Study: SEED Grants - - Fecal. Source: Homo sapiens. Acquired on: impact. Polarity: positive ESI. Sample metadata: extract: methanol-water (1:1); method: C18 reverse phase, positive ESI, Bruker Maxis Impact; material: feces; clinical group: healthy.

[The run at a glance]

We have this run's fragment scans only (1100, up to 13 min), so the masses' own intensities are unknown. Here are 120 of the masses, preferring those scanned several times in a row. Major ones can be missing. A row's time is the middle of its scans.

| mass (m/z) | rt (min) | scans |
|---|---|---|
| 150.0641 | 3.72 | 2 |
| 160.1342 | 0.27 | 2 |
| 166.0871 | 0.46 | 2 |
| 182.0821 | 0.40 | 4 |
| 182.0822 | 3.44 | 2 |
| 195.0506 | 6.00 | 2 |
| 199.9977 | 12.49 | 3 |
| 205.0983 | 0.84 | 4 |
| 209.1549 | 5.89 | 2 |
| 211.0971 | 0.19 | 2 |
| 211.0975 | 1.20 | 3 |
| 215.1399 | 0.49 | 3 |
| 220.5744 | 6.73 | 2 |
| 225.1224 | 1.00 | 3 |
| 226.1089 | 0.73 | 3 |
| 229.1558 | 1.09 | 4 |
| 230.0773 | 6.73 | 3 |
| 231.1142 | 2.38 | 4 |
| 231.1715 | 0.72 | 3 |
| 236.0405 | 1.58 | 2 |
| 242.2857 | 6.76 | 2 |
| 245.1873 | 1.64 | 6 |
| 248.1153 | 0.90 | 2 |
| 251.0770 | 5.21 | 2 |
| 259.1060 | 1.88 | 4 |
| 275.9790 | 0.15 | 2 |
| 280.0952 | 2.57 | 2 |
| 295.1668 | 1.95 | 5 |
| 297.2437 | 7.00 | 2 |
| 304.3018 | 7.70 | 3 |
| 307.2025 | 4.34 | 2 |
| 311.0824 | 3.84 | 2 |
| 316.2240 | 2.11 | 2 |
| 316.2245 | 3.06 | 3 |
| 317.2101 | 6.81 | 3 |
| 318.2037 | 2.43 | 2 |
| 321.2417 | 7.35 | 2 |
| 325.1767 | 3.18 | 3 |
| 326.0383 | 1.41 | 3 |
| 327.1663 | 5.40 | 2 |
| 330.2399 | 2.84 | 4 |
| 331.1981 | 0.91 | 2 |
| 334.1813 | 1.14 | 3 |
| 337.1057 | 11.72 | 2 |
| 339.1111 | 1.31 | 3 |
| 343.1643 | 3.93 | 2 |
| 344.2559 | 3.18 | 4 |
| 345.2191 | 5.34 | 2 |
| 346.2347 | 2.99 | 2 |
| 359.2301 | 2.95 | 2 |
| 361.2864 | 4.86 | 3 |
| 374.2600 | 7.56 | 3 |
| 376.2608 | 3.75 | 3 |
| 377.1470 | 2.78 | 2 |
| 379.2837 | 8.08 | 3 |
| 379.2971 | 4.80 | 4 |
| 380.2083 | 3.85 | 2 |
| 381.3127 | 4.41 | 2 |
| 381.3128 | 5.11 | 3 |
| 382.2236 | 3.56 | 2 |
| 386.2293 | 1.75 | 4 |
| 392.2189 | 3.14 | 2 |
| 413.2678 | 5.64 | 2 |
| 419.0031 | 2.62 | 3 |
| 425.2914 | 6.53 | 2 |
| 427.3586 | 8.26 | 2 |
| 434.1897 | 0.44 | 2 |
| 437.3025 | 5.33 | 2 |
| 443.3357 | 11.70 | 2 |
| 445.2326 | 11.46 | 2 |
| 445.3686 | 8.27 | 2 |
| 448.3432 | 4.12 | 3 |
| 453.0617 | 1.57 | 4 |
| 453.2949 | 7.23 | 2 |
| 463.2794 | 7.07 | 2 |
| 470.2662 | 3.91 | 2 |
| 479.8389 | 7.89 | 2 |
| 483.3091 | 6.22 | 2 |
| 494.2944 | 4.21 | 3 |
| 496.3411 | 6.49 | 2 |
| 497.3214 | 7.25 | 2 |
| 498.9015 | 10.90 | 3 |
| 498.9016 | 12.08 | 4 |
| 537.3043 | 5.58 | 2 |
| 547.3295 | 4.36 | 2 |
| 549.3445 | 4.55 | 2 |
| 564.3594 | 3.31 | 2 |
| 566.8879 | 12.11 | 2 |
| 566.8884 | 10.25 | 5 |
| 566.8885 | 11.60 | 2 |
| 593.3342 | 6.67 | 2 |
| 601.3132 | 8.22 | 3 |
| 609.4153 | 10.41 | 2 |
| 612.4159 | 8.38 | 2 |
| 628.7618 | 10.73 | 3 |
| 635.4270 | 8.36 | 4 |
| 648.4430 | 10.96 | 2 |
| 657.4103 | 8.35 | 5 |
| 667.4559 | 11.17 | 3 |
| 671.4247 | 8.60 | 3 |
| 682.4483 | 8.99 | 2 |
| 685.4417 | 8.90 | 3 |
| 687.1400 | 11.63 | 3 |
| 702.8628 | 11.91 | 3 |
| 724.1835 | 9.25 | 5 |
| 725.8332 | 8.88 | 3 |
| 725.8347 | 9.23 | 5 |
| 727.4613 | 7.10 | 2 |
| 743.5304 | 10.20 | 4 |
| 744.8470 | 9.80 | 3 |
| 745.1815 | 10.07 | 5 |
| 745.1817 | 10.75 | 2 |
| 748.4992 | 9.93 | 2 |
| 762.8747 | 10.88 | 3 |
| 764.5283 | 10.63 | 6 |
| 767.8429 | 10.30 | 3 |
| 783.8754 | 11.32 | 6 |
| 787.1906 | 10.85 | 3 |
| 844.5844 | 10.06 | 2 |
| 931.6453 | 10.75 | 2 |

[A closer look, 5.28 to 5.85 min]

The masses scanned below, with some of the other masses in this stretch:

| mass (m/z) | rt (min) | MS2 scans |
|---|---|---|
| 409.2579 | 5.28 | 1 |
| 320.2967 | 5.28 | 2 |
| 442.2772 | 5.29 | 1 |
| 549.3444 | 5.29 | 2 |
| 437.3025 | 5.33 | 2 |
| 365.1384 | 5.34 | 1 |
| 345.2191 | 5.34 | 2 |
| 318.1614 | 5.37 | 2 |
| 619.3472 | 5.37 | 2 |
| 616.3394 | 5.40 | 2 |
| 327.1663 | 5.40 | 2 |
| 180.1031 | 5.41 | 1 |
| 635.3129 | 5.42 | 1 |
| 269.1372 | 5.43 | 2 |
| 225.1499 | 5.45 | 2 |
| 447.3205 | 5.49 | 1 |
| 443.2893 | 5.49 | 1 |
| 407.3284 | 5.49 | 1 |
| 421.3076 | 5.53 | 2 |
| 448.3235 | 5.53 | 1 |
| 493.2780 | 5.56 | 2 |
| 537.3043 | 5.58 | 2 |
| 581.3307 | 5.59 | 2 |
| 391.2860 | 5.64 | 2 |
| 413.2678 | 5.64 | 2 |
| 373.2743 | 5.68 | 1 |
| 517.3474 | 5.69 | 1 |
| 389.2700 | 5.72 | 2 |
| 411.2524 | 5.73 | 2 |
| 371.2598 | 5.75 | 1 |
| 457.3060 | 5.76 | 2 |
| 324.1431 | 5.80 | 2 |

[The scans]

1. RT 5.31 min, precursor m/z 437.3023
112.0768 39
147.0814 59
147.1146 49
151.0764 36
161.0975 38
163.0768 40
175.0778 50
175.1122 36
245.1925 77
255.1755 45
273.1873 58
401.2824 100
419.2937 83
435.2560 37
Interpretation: Tentative composition C24H41N2O5+.
Annotated peaks:
419.2937 C24H39N2O4+ loss of H2O
401.2824 C24H37N2O3+ loss of 2 H2O
273.1873 C18H25O2+
245.1925 C17H25O+
175.1122 C12H15O+
163.0768 C10H11O2+
161.0975 C11H13O+
151.0764 C9H11O2+
147.1146 C6H15N2O2+
147.0814 C10H11O+
112.0768 C6H10NO+

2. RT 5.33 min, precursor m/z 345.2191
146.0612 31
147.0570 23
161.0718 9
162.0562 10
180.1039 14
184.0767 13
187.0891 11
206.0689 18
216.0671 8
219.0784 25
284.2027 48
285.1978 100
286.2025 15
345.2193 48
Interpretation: C20H29N2O3+; most likely C20H28N2O3 as [M+H]+. No structure assigned.
Annotated peaks:
345.2193 precursor
285.1978 C18H25N2O+ loss of C2H4O2
284.2027 C19H26NO+ loss of CH3NO2
219.0784 C11H11N2O3+
216.0671 C12H10NO3+
206.0689 C10H10N2O3+•
184.0767 C12H10NO+
180.1039 C10H14NO2+
162.0562 C9H8NO2+
161.0718 C9H9N2O+
147.0570 C8H7N2O+
146.0612 C9H8NO+

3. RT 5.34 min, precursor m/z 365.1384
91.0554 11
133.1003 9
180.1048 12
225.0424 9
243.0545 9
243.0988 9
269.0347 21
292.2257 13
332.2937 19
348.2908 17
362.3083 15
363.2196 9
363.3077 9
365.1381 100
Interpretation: The ion is C20H22NaO5+. Another ion of the same compound would help confirm this.

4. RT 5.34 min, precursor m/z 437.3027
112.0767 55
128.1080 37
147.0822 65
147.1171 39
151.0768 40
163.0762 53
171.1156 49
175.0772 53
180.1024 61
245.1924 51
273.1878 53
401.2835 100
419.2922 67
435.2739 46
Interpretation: Tentative composition C24H41N2O5+.
Annotated peaks:
419.2922 C24H39N2O4+ loss of H2O
401.2835 C24H37N2O3+ loss of 2 H2O
273.1878 C18H25O2+
245.1924 C17H25O+
180.1024 C10H14NO2+
175.0772 C11H11O2+
163.0762 C10H11O2+
151.0768 C9H11O2+
147.1171 C11H15+
147.0822 C10H11O+
128.1080 C7H14NO+
112.0767 C6H10NO+

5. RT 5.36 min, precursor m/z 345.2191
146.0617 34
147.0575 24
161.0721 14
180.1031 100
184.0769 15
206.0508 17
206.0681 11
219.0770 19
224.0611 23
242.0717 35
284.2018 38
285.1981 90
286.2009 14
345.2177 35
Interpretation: C20H29N2O3+; most likely C20H28N2O3 as [M+H]+. No structure assigned. This scan alone may not settle the call.
Annotated peaks:
345.2177 precursor
285.1981 C18H25N2O+ loss of C2H4O2
284.2018 C19H26NO+ loss of CH3NO2
219.0770 C11H11N2O3+
184.0769 C12H10NO+
180.1031 C10H14NO2+
161.0721 C9H9N2O+
146.0617 C9H8NO+

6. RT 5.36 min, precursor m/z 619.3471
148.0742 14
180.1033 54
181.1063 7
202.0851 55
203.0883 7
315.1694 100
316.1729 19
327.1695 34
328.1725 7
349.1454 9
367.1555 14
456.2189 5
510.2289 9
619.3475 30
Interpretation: Likely Stercobilinogen, CCC1C(=O)NC(Cc2[nH]c(Cc3[nH]c(CC4NC(=O)C(C)C4CC)c(C)c3CCC(=O)O)c(CCC(=O)O)c2C)C1C (C33H48N4O6, [M+Na]+).
Candidates for C33H48N4O6 [M+Na]+, with the chance of each:
0.72 Stercobilinogen, CCC1C(=O)NC(Cc2[nH]c(Cc3[nH]c(CC4NC(=O)C(C)C4CC)c(C)c3CCC(=O)O)c(CCC(=O)O)c2C)C1C
0.28 none of these
Annotated peaks:
619.3475 precursor
202.0851 C10H13NNaO2+
180.1033 C10H14NO2+
148.0742 C7H11NNaO+

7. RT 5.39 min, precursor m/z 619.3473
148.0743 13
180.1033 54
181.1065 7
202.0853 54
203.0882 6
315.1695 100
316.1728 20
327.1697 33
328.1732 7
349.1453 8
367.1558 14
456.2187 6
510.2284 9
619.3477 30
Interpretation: Likely Stercobilinogen, CCC1C(=O)NC(Cc2[nH]c(Cc3[nH]c(CC4NC(=O)C(C)C4CC)c(C)c3CCC(=O)O)c(CCC(=O)O)c2C)C1C (C33H48N4O6, [M+Na]+).
Candidates for C33H48N4O6 [M+Na]+, with the chance of each:
0.72 Stercobilinogen, CCC1C(=O)NC(Cc2[nH]c(Cc3[nH]c(CC4NC(=O)C(C)C4CC)c(C)c3CCC(=O)O)c(CCC(=O)O)c2C)C1C
0.28 none of these
Annotated peaks:
619.3477 precursor
202.0853 C10H13NNaO2+
180.1033 C10H14NO2+
148.0743 C7H11NNaO+

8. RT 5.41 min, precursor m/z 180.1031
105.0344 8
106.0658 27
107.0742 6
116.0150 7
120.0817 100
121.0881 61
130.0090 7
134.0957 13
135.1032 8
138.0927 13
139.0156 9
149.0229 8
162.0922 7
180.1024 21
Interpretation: The ion is C10H14NO2+.
Annotated peaks:
180.1024 precursor
162.0922 C10H12NO+ loss of H2O
138.0927 C8H12NO+ loss of C2H2O
121.0881 C8H11N+•
120.0817 C8H10N+ loss of C2H4O2
106.0658 C7H8N+ loss of C3H6O2
105.0344 C7H5O+ loss of C3H9NO

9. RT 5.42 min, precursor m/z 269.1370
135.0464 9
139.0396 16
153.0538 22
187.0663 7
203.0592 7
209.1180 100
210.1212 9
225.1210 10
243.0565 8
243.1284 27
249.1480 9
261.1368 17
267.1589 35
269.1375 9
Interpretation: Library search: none. No formula scored well.

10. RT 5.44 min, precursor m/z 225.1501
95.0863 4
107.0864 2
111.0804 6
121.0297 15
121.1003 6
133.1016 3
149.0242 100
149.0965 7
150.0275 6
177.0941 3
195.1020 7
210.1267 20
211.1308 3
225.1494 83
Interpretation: C13H21O3+; most likely C13H20O3 as [M+H]+. No structure assigned.

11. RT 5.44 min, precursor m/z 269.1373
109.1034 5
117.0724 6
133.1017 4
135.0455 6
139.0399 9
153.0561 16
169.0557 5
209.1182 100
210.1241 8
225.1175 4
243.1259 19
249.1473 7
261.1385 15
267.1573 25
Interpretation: Tentative composition C14H21O5+. This scan alone may not settle the call.
Candidates for C14H20O5 [M+H]+, with the chance of each:
0.28 CCCCCc1oc(CCC(=O)O)c(C(=O)O)c1C
0.72 none of these
Annotated peaks:
243.1259 C12H19O5+ loss of C2H2
209.1182 C12H17O3+ loss of C2H4O2
153.0561 C8H9O3+
139.0399 C7H7O3+
135.0455 C8H7O2+
133.1017 C10H13+

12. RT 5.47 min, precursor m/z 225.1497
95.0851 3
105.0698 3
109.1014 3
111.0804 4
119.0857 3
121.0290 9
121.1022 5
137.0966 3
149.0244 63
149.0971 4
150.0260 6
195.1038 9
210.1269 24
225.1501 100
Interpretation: C13H21O3+; most likely C13H20O3 as [M+H]+. No structure assigned.

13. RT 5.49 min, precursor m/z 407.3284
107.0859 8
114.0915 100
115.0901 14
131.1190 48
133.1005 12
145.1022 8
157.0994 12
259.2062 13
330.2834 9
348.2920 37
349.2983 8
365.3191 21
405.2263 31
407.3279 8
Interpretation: The ion is C24H43N2O3+.
Annotated peaks:
407.3279 precursor
365.3191 C22H41N2O2+ loss of C2H2O
348.2920 C22H38NO2+ loss of C2H5NO
330.2834 C22H36NO+ loss of C2H7NO2
259.2062 C18H27O+
145.1022 C11H13+
131.1190 C6H15N2O+
114.0915 C6H12NO+
107.0859 C8H11+

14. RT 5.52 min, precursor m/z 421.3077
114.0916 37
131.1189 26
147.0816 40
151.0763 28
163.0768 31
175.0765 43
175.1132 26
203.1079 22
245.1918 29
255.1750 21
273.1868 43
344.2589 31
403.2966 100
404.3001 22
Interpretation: Tentative composition C24H41N2O4+.
Candidates, with the chance of each:
0.14 Edifolone, CC12CCC3C(CC=C4CC5(CCC43CCN)OCCO5)C1CCC21OCCO1 as [M+NH4]+
0.05 CNCCCONC1=CC2C(O)(CO)CC3C4CCC(=O)C4(C)CCC3C2(C)CC1 as [M+H]+
0.81 none of these
Annotated peaks:
403.2966 C24H39N2O3+ loss of H2O
344.2589 C22H34NO2+ loss of C2H7NO2
273.1868 C18H25O2+
245.1918 C17H25O+
203.1079 C13H15O2+
175.1132 C12H15O+
175.0765 C11H11O2+
163.0768 C10H11O2+
151.0763 C9H11O2+
147.0816 C10H11O+
131.1189 C6H15N2O+
114.0916 C6H12NO+

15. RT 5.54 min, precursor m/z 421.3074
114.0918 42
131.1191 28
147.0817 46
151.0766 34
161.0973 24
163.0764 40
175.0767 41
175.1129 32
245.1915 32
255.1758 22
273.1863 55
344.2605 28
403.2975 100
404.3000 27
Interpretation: Tentative composition C24H41N2O4+. This scan alone may not settle the call.
Candidates, with the chance of each:
0.10 Edifolone, CC12CCC3C(CC=C4CC5(CCC43CCN)OCCO5)C1CCC21OCCO1 as [M+NH4]+
0.04 CNCCCONC1=CC2C(O)(CO)CC3C4CCC(=O)C4(C)CCC3C2(C)CC1 as [M+H]+
0.86 none of these
Annotated peaks:
403.2975 C24H39N2O3+ loss of H2O
344.2605 C22H34NO2+ loss of C2H7NO2
273.1863 C18H25O2+
245.1915 C17H25O+
175.1129 C12H15O+
175.0767 C11H11O2+
163.0764 C10H11O2+
161.0973 C11H13O+
151.0766 C9H11O2+
147.0817 C10H11O+
131.1191 C6H15N2O+
114.0918 C6H12NO+

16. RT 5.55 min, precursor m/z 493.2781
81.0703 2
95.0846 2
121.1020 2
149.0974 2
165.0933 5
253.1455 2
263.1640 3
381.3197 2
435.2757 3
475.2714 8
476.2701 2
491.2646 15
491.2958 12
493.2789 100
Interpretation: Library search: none. No formula scored well. By mass alone: 149.0974 C10H13O+, 121.1020 C9H13+, 81.0703 C6H9+.

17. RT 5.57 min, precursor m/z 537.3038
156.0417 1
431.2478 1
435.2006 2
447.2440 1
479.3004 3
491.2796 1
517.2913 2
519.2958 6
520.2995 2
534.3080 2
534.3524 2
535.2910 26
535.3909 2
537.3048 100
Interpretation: C27H46NaO9+; most likely C27H46O9 as [M+Na]+. No structure assigned.

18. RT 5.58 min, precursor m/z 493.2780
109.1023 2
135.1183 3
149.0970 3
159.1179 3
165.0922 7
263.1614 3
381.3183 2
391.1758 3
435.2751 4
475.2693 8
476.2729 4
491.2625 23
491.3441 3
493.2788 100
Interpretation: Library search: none. No formula scored well. Losses from the precursor: H2O to 475.2693. By mass alone: 159.1179 C12H15+, 135.1183 C10H15+, 109.1023 C8H13+.

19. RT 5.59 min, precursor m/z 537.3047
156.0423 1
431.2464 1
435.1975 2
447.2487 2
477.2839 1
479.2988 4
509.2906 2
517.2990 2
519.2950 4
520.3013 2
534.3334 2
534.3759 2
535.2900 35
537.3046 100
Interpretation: C27H46NaO9+; most likely C27H46O9 as [M+Na]+. No structure assigned.

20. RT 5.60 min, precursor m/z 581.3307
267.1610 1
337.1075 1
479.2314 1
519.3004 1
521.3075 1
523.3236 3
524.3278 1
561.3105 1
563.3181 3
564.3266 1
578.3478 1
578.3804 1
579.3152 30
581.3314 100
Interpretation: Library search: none. Formula candidates: C34H46KN4O2+, score 0.35. Losses from the precursor: H2O to 563.3181.

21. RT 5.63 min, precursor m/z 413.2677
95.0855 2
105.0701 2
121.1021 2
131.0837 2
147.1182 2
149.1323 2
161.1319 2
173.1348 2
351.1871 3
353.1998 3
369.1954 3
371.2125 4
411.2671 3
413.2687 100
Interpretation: Tentative composition C24H38NaO4+. This scan alone may not settle the call.

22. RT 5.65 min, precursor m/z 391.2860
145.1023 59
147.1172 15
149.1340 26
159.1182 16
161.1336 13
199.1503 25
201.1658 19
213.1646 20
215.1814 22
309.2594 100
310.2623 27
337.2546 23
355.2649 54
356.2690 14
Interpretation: [M+H]+, C24H38O4, CC(CCC(=O)O)C1CCC2C3CCC4CC(O)CCC4(C)C3CC(=O)C12C, 12-Ketolithocholic acid [level 2] A positional isomer or stereoisomer could give the same spectrum.
Annotated peaks:
355.2649 C24H35O2+ loss of 2 H2O
337.2546 C24H33O+ loss of 3 H2O
309.2594 C23H33+
215.1814 C16H23+
213.1646 C16H21+
201.1658 C15H21+
199.1503 C15H19+
161.1336 C12H17+
159.1182 C12H15+
149.1340 C11H17+
147.1172 C11H15+
145.1023 C11H13+

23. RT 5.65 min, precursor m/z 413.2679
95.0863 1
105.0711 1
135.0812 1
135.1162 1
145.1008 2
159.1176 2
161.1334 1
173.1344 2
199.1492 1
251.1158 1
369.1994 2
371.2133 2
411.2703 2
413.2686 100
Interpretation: Appears at about the same time as scan 22, and the two masses fit one molecule, C24H38O4, as [M+H]+ there and [M+Na]+ here. That would make the ion C24H38NaO4+.
Candidates for C24H38O4 [M+Na]+, with the chance of each:
0.46 Apocholic acid, CC(CCC(=O)O)C1CCC2=C3CCC4CC(O)CCC4(C)C3CC(O)C21C
0.54 none of these
Annotated peaks:
413.2686 precursor
199.1492 C15H19+
173.1344 C13H17+
161.1334 C12H17+
159.1176 C12H15+
135.0812 C9H11O+
105.0711 C8H9+
95.0863 C7H11+

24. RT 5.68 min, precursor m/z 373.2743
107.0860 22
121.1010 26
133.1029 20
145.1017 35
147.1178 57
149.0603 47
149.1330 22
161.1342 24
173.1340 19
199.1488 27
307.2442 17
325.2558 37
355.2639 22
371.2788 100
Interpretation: Elutes with scan 22, and together they fit one molecule, C24H38O4, as [M+H]+ there and [M+H-H2O]+ here. So this ion is probably C24H37O3+.
Annotated peaks:
355.2639 C24H35O2+ loss of H2O
325.2558 C23H33O+ loss of CH4O2
307.2442 C23H31+
199.1488 C15H19+
173.1340 C13H17+
161.1342 C12H17+
149.1330 C11H17+
149.0603 C9H9O2+
147.1178 C11H15+
145.1017 C11H13+
133.1029 C10H13+
121.1010 C9H13+
107.0860 C8H11+

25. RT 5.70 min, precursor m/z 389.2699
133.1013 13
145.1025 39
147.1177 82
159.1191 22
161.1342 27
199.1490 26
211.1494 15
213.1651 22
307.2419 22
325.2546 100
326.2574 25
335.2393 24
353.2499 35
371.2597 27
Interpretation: The ion is C24H37O4+. Class: Steroids and steroid derivatives.
Annotated peaks:
371.2597 C24H35O3+ loss of H2O
353.2499 C24H33O2+ loss of 2 H2O
335.2393 C24H31O+ loss of 3 H2O
325.2546 C23H33O+ loss of CH2O2 + H2O
307.2419 C23H31+
213.1651 C16H21+
211.1494 C16H19+
199.1490 C15H19+
161.1342 C12H17+
147.1177 C11H15+
145.1025 C11H13+
133.1013 C10H13+

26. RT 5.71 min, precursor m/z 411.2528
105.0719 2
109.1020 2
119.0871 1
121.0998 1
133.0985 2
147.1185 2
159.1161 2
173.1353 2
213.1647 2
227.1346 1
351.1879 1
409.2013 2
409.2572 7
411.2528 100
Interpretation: The ion is C24H36NaO4+. This scan alone may not settle the call.

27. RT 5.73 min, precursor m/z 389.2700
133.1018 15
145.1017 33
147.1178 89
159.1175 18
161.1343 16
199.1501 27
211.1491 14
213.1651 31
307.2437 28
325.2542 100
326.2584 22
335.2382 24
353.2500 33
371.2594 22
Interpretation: The ion is C24H37O4+.
Annotated peaks:
371.2594 C24H35O3+ loss of H2O
353.2500 C24H33O2+ loss of 2 H2O
335.2382 C24H31O+ loss of 3 H2O
325.2542 C23H33O+ loss of CH2O2 + H2O
307.2437 C23H31+
213.1651 C16H21+
211.1491 C16H19+
199.1501 C15H19+
161.1343 C12H17+
159.1175 C12H15+
147.1178 C11H15+
145.1017 C11H13+
133.1018 C10H13+

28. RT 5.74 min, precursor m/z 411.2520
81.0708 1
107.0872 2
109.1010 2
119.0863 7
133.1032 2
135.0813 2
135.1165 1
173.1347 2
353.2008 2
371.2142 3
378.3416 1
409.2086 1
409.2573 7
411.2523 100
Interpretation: C24H36NaO4+; most likely C24H36O4 as [M+Na]+. No structure assigned. Class: Steroids and steroid derivatives. This scan alone may not settle the call.
Candidates for C24H36O4 [M+Na]+, with the chance of each:
0.33 3,12-Diketocholanic acid, CC(CCC(=O)O)C1CCC2C3CCC4CC(=O)CCC4(C)C3CC(=O)C12C
0.04 3,7-Diketocholanic acid, CC(CCC(=O)O)C1CCC2C3C(=O)CC4CC(=O)CCC4(C)C3CCC12C
0.63 none of these
Annotated peaks:
411.2523 precursor
173.1347 C13H17+
135.1165 C10H15+
135.0813 C9H11O+
119.0863 C9H11+
109.1010 C8H13+
107.0872 C8H11+
81.0708 C6H9+

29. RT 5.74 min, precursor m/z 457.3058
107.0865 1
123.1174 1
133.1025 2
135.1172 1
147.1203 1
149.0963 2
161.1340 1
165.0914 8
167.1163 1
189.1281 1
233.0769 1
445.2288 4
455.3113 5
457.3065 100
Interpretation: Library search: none. No formula scored well. By mass alone: 161.1340 C12H17+, 135.1172 C10H15+, 133.1025 C10H13+, 123.1174 C9H15+, 107.0865 C8H11+.

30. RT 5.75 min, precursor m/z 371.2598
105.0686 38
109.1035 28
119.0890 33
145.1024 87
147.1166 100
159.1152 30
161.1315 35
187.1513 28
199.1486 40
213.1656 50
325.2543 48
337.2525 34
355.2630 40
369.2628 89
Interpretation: The ion is C24H35O3+.
Annotated peaks:
325.2543 C23H33O+ loss of CH2O2
213.1656 C16H21+
199.1486 C15H19+
147.1166 C11H15+
145.1024 C11H13+

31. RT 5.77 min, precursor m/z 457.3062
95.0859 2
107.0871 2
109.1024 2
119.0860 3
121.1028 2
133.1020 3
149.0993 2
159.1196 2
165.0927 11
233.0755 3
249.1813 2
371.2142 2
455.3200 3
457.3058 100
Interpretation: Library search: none. No formula scored well. By mass alone: 133.1020 C10H13+, 121.1028 C9H13+, 119.0860 C9H11+, 109.1024 C8H13+, 107.0871 C8H11+, 95.0859 C7H11+.

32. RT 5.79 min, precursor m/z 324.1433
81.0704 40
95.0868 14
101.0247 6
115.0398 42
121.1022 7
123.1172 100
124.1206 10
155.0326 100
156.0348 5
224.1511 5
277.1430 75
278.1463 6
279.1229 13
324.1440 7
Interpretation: C14H23NNaO6+; most likely C14H23NO6 as [M+Na]+. No structure assigned.
Annotated peaks:
324.1440 precursor
279.1229 C13H20NaO5+ loss of CH3NO
155.0326 C5H8NaO4+
123.1172 C9H15+
121.1022 C9H13+
115.0398 C5H7O3+
101.0247 C4H5O3+
95.0868 C7H11+
81.0704 C6H9+

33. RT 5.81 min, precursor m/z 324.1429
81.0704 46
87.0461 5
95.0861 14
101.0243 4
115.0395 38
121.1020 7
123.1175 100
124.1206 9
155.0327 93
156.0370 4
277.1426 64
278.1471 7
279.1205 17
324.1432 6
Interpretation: C14H23NNaO6+; most likely C14H23NO6 as [M+Na]+. No structure assigned. Class: Fatty Acyls.
Annotated peaks:
324.1432 precursor
279.1205 C13H20NaO5+ loss of CH3NO
155.0327 C5H8NaO4+
123.1175 C9H15+
121.1020 C9H13+
115.0395 C5H7O3+
101.0243 C4H5O3+
95.0861 C7H11+
81.0704 C6H9+

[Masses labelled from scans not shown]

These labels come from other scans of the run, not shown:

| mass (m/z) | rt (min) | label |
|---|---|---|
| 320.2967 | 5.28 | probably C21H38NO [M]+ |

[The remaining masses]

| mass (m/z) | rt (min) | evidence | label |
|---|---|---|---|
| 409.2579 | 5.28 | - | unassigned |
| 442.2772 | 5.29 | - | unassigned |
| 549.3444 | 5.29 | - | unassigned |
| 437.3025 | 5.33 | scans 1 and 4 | tentatively C24H41N2O5+ |
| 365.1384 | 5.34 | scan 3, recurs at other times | probably C20H22NaO5+ (perhaps background, or a peak's tail) |
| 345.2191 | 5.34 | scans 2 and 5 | probably C20H28N2O3 [M+H]+ |
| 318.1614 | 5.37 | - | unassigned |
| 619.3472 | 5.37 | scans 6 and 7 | likely Stercobilinogen, C33H48N4O6 [M+Na]+ |
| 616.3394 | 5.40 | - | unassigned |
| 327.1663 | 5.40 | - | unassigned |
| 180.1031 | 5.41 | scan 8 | C10H14NO2+ |
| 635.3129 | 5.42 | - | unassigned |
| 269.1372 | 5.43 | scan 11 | tentatively C14H21O5+ |
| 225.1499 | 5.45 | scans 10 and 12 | probably C13H20O3 [M+H]+ |
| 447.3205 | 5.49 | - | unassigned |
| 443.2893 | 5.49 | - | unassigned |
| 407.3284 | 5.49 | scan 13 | C24H43N2O3+ |
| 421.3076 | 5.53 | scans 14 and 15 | tentatively C24H41N2O4+ |
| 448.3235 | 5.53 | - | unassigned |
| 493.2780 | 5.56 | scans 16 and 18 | unassigned |
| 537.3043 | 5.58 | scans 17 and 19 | probably C27H46O9 [M+Na]+ |
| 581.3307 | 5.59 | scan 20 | unassigned |
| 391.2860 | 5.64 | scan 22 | putatively 12-Ketolithocholic acid, C24H38O4 [M+H]+ |
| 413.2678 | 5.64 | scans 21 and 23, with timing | probably [M+Na]+ of the molecule that gives 391.2860 (putatively 12-Ketolithocholic acid) |
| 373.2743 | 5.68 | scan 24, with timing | probably [M+H-H2O]+ of the molecule that gives 391.2860 (putatively 12-Ketolithocholic acid) |
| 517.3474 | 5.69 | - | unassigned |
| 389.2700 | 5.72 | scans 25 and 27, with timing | probably [M+H]+ of the molecule that gives 411.2524 (C24H36O4) |
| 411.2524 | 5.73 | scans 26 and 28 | probably C24H36O4 [M+Na]+ |
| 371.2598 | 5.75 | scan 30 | C24H35O3+ |
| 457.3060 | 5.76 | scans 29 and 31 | unassigned |
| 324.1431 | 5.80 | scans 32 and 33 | probably C14H23NO6 [M+Na]+ |

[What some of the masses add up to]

- At 5.64 min, 3 masses probably come from one molecule, putatively 12-Ketolithocholic acid (C24H38O4): 391.2860 [M+H]+, 413.2678 [M+Na]+ and 373.2743 [M+H-H2O]+.
- At 5.73 min, 2 masses probably come from one molecule, C24H36O4: 411.2524 [M+Na]+ and 389.2700 [M+H]+.